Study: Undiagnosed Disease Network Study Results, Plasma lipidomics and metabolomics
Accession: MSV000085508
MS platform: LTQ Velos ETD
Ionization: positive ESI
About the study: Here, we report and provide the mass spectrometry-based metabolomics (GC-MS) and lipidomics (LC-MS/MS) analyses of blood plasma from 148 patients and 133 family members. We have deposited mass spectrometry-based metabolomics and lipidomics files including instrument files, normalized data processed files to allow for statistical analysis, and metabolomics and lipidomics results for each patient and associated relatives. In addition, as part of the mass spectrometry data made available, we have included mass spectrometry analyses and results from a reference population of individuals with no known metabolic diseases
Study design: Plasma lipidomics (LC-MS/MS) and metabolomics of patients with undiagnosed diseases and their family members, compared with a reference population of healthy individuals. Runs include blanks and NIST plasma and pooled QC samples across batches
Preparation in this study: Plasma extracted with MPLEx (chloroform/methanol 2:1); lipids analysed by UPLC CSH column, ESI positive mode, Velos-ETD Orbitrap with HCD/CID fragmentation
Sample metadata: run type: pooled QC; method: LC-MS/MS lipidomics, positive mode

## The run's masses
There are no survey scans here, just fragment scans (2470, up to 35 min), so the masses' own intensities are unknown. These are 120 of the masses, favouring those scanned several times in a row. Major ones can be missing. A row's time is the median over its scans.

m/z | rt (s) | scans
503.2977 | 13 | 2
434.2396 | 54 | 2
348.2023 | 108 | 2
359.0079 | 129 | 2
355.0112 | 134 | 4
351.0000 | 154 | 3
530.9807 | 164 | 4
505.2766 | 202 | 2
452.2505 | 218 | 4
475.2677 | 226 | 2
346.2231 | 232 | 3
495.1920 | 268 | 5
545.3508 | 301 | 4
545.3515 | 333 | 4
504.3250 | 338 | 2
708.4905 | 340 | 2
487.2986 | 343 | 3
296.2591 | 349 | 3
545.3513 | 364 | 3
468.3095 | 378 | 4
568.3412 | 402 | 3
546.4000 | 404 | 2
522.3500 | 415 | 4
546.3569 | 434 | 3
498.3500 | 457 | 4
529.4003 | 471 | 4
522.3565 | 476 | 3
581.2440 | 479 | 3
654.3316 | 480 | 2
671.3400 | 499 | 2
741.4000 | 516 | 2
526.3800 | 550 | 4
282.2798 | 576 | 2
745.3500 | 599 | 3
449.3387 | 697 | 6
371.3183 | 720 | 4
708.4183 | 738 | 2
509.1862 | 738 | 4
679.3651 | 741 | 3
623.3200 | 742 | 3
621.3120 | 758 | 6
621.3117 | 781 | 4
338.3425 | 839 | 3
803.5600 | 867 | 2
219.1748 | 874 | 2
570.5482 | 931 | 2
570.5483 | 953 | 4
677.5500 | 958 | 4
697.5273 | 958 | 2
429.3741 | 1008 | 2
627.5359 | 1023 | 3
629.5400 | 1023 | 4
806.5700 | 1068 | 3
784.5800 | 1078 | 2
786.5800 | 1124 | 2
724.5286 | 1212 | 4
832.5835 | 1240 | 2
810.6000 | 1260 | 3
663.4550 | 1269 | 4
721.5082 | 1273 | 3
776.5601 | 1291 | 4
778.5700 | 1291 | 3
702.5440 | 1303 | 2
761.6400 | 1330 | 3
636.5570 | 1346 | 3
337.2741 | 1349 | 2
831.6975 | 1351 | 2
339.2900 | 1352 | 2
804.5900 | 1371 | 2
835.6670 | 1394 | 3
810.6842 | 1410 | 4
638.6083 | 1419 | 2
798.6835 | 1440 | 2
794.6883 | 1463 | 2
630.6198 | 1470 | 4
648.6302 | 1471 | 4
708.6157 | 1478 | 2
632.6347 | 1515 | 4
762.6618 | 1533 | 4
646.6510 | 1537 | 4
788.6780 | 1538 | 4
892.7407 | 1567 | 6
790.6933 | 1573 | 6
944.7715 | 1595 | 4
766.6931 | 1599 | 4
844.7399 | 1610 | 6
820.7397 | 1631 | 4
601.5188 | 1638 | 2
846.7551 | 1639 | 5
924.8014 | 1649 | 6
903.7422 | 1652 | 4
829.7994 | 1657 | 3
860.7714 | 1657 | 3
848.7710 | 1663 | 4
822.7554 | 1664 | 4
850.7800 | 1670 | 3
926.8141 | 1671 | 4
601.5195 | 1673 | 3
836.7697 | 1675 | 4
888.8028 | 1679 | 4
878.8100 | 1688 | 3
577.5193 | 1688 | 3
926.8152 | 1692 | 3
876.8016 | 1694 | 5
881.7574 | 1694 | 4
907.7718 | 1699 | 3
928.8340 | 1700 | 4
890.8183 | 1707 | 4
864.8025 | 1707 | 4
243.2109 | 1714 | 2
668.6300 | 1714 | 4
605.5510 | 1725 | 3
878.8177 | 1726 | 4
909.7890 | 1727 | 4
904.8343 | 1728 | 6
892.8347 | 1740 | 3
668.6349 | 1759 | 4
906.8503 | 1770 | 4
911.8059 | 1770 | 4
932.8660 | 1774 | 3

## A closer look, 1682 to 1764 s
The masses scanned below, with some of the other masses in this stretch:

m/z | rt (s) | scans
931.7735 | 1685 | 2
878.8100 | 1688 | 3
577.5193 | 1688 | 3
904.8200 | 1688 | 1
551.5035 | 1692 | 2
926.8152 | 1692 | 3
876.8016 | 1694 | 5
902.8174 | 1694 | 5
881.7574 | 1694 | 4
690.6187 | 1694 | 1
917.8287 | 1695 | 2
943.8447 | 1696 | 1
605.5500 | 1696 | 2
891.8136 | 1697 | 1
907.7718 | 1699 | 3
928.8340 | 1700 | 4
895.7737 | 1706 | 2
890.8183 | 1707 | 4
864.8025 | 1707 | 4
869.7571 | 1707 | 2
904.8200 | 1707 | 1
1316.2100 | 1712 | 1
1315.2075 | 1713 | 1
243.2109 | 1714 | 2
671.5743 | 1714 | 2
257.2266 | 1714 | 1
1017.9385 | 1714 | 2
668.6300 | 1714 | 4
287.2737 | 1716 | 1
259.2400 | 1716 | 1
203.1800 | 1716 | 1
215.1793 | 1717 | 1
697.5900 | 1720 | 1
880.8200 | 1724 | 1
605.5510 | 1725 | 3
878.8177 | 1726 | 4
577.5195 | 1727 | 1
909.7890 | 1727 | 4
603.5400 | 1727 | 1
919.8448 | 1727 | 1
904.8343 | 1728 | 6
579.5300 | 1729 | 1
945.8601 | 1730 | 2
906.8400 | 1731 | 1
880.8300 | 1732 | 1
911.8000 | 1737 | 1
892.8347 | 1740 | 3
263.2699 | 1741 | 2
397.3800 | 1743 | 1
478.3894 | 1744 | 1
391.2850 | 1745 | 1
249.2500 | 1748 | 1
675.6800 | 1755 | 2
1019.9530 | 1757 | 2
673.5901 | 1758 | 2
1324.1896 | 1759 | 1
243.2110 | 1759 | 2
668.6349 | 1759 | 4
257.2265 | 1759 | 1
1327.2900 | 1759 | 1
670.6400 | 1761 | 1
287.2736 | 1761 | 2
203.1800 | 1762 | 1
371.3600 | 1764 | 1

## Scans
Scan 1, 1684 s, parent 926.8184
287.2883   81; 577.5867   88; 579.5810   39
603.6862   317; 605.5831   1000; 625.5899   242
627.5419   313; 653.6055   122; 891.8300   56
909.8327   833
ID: Ion formula probably C59H108NO6+. A better scan would help confirm this.

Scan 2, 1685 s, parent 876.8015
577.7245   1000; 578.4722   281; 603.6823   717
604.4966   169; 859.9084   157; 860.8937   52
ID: The ion is C55H106NO6+. A better scan would help confirm this.

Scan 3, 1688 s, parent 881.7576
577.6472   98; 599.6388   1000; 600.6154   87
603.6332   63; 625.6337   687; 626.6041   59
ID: The ion is C55H102NaO6+. A better scan would help confirm this.

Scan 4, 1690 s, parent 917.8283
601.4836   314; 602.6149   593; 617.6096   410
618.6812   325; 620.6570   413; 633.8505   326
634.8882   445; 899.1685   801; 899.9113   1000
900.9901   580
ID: Ion formula probably C57H109N2O6+. A better scan would help confirm this.

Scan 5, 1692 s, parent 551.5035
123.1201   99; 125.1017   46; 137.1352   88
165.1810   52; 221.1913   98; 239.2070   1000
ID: The ion is C35H67O4+. A better scan would help confirm this.

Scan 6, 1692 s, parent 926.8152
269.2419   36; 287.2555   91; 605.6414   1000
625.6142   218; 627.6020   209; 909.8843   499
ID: Ion formula probably C59H108NO6+.

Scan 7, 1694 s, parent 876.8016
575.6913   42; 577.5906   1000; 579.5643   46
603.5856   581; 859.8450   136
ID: Likely formula C55H102O6 ([M+NH4]+, ion C55H106NO6+). Likely class: Glycerolipids. A better scan would help confirm this.
Peak formulas, by exact mass:
- 577.5906 C39H77O2+

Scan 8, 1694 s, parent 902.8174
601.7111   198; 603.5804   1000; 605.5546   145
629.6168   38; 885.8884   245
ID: Ion formula probably C57H108NO6+.

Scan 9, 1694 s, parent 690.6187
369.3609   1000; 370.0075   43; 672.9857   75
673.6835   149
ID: Ion formula probably C47H80NO2+.

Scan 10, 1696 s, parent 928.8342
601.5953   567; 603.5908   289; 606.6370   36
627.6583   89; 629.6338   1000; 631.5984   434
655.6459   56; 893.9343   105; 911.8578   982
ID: The ion is C59H110NO6+. A better scan would help confirm this.

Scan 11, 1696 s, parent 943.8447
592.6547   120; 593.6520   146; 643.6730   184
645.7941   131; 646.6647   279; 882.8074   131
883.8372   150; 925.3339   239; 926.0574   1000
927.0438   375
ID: Ion formula probably C59H111N2O6+. Another ion of the same compound would help confirm this.

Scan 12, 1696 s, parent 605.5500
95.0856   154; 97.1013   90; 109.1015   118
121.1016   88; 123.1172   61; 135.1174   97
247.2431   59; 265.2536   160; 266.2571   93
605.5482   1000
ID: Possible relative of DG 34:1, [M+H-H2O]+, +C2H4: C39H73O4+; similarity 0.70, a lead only. Tentative formulas, best first: C39H73O4+, score 0.60. If C39H73O4+: fragment formulas: 265.2536 C18H33O+, 247.2431 C18H31+, 135.1174 C10H15+, 123.1172 C9H15+, 121.1016 C9H13+, 109.1015 C8H13+, 97.1013 C7H13+, 95.0856 C7H11+.

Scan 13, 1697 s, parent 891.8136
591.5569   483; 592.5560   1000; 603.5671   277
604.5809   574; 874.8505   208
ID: Ion formula probably C55H107N2O6+. Another ion of the same compound would help confirm this.
Peak formulas, by exact mass:
- 603.5671 C35H75N2O5+

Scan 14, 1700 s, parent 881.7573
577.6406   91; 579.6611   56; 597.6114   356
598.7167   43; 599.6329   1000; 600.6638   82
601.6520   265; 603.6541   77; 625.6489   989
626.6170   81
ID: Comes out with scan 7, and together they fit one molecule, C55H102O6, as [M+NH4]+ there and [M+Na]+ here. So this ion is probably C55H102NaO6+.

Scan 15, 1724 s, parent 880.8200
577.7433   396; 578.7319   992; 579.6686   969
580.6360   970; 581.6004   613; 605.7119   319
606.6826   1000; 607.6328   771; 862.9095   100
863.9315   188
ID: Ion formula probably C55H108NO6+. The selected precursor is its M+2 isotope peak.

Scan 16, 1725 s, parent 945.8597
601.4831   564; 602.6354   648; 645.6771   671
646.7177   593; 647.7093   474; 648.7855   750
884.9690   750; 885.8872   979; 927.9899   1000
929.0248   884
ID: Ion formula probably C59H113N2O6+. Another ion of the same compound would help confirm this.

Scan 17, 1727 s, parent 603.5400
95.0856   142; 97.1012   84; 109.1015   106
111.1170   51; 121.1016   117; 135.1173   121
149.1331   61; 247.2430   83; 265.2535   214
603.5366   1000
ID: Tentative formulas, best first: C36H75O4S+, score 0.11. Fragments with one fitting formula: 149.1331 C11H17+, 135.1173 C10H15+, 121.1016 C9H13+, 111.1170 C8H15+, 109.1015 C8H13+, 97.1012 C7H13+, 95.0856 C7H11+.

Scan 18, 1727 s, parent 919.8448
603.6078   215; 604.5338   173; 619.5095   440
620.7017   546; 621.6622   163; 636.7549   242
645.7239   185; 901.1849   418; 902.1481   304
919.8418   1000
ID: Ion formula probably C57H111N2O6+. Another ion of the same compound would help confirm this.

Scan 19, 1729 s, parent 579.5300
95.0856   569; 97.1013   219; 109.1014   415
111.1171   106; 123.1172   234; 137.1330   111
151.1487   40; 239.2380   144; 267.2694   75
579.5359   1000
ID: Fragments with one fitting formula: 151.1487 C11H19+, 137.1330 C10H17+, 123.1172 C9H15+, 111.1171 C8H15+, 109.1014 C8H13+, 97.1013 C7H13+, 95.0856 C7H11+.

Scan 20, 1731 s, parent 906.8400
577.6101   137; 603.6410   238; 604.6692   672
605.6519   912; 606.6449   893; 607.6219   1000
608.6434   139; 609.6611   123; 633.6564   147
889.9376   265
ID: Ion formula probably C57H110NO6+. The selected precursor is its M+2 isotope peak.

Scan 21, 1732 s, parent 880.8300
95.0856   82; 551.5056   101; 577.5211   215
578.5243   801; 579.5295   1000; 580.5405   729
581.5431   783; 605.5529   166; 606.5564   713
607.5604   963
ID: Ion formula probably C55H108NO6+. The selected precursor is its M+2 isotope peak.

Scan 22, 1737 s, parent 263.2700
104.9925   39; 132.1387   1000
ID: Ion formula probably C14H35N2O2+.
Peak formulas, by exact mass:
- 132.1387 C7H18NO+

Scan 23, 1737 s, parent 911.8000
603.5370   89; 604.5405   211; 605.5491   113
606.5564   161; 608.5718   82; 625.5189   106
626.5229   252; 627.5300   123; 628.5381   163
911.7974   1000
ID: Ion formula probably C57H108NaO6+. Another ion of the same compound would help confirm this.
Peak formulas, by exact mass:
- 911.7974 C57H108NaO6+ (precursor)
- 625.5189 C39H70NaO4+
- 603.5370 C39H71O4+

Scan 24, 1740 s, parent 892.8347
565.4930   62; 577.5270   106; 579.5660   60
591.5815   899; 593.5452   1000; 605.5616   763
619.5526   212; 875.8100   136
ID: Ion formula probably C56H110NO6+.

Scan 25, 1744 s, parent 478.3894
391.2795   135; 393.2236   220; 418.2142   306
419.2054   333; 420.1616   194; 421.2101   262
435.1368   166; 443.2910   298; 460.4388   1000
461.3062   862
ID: Ion formula probably C29H52NO4+.

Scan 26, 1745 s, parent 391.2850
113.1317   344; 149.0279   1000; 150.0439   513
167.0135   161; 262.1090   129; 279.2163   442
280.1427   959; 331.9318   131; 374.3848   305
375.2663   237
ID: Ion formula probably C24H39O4+. Much of the strong signal is not assigned to this ion.

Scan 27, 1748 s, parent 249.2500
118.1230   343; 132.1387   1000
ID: Unassigned.

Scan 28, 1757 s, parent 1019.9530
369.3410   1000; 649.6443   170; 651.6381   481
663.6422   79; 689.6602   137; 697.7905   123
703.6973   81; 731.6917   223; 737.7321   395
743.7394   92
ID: Ion formula probably C72H123O2+. A better scan would help confirm this. Much of the strong signal is not assigned to this ion.

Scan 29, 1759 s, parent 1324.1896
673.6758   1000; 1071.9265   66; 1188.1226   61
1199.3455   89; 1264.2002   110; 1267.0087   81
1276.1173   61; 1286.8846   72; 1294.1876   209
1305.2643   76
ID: Ion formula probably C90H156NaO4+. Another ion of the same compound would help confirm this.

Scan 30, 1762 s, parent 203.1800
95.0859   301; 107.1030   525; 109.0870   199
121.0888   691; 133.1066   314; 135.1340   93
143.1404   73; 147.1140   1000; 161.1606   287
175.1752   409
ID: Ion formula probably C15H23+. The call may need more than this one scan. Much of the strong signal is not assigned to this ion.

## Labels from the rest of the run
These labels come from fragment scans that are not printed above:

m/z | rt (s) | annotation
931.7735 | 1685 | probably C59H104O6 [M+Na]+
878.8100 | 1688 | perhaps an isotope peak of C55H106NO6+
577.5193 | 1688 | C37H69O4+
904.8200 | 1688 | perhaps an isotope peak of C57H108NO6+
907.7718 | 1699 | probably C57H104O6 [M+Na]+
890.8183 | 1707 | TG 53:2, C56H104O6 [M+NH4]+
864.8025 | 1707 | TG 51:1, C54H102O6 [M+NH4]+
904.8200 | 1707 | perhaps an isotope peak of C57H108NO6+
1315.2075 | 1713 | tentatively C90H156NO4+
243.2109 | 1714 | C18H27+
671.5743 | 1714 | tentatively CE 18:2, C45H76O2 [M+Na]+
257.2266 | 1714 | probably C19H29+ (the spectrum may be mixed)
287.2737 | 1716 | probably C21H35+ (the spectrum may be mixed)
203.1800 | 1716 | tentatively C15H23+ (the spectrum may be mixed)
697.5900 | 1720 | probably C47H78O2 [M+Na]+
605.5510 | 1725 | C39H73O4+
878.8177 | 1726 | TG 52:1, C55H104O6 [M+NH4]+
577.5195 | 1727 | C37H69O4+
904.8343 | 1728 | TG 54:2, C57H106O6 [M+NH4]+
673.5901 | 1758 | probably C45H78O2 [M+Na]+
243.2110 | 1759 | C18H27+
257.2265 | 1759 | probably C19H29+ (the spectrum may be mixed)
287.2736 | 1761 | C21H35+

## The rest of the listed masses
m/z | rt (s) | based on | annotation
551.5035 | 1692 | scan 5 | probably C35H67O4+
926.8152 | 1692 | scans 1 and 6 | tentatively C59H108NO6+
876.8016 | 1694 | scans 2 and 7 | probably C55H102O6 [M+NH4]+
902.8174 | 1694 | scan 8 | tentatively C57H108NO6+
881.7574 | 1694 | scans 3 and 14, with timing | probably [M+Na]+ of the molecule that gives 876.8016 (C55H102O6)
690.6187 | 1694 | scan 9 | tentatively C47H80NO2+
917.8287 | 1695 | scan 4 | tentatively C57H109N2O6+
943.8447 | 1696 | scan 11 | tentatively C59H111N2O6+
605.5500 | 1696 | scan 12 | not assigned
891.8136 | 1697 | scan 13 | tentatively C55H107N2O6+
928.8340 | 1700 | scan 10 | probably C59H110NO6+
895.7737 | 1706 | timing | probably [M+Na]+ of the molecule that gives 890.8183 (TG 53:2)
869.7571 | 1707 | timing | probably [M+Na]+ of the molecule that gives 864.8025 (TG 51:1)
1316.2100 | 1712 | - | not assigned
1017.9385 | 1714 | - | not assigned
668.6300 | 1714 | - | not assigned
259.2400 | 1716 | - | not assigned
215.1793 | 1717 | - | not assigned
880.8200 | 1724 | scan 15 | perhaps an isotope peak of C55H108NO6+
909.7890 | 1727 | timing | probably [M+Na]+ of the molecule that gives 904.8343 (TG 54:2)
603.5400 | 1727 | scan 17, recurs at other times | not assigned (perhaps background, or a peak's tail)
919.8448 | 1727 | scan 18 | tentatively C57H111N2O6+
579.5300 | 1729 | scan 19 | not assigned
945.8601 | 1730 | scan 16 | tentatively C59H113N2O6+
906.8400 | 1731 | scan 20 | perhaps an isotope peak of C57H110NO6+
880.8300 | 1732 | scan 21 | perhaps an isotope peak of C55H108NO6+
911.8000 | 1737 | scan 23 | tentatively C57H108NaO6+
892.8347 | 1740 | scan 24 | tentatively C56H110NO6+
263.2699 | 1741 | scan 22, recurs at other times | tentatively C14H35N2O2+ (perhaps background, or a peak's tail)
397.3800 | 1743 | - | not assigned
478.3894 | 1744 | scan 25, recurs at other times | tentatively C29H52NO4+ (perhaps background, or a peak's tail)
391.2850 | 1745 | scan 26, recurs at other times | tentatively C24H39O4+ (the spectrum may be mixed) (perhaps background, or a peak's tail)
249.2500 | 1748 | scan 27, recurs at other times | not assigned (perhaps background, or a peak's tail)
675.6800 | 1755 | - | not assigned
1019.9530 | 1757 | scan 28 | tentatively C72H123O2+ (the spectrum may be mixed)
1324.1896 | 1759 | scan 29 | tentatively C90H156NaO4+
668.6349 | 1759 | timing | probably [M+NH4]+ of the molecule that gives 673.5901 (C45H78O2)
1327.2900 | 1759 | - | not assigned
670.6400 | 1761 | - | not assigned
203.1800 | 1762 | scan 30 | tentatively C15H23+ (the spectrum may be mixed)
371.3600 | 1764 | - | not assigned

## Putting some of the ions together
- At 1694 s, 2 masses probably come from one molecule, C55H102O6: 876.8016 [M+NH4]+ and 881.7574 [M+Na]+.
- At 1707 s, 2 masses probably come from one molecule, TG 53:2 (C56H104O6): 890.8183 [M+NH4]+ and 895.7737 [M+Na]+.
- At 1707 s, 2 masses probably come from one molecule, TG 51:1 (C54H102O6): 864.8025 [M+NH4]+ and 869.7571 [M+Na]+.
- At 1728 s, 2 masses probably come from one molecule, TG 54:2 (C57H106O6): 904.8343 [M+NH4]+ and 909.7890 [M+Na]+.
- At 1758 s, 2 masses probably come from one molecule, C45H78O2: 673.5901 [M+Na]+ and 668.6349 [M+NH4]+.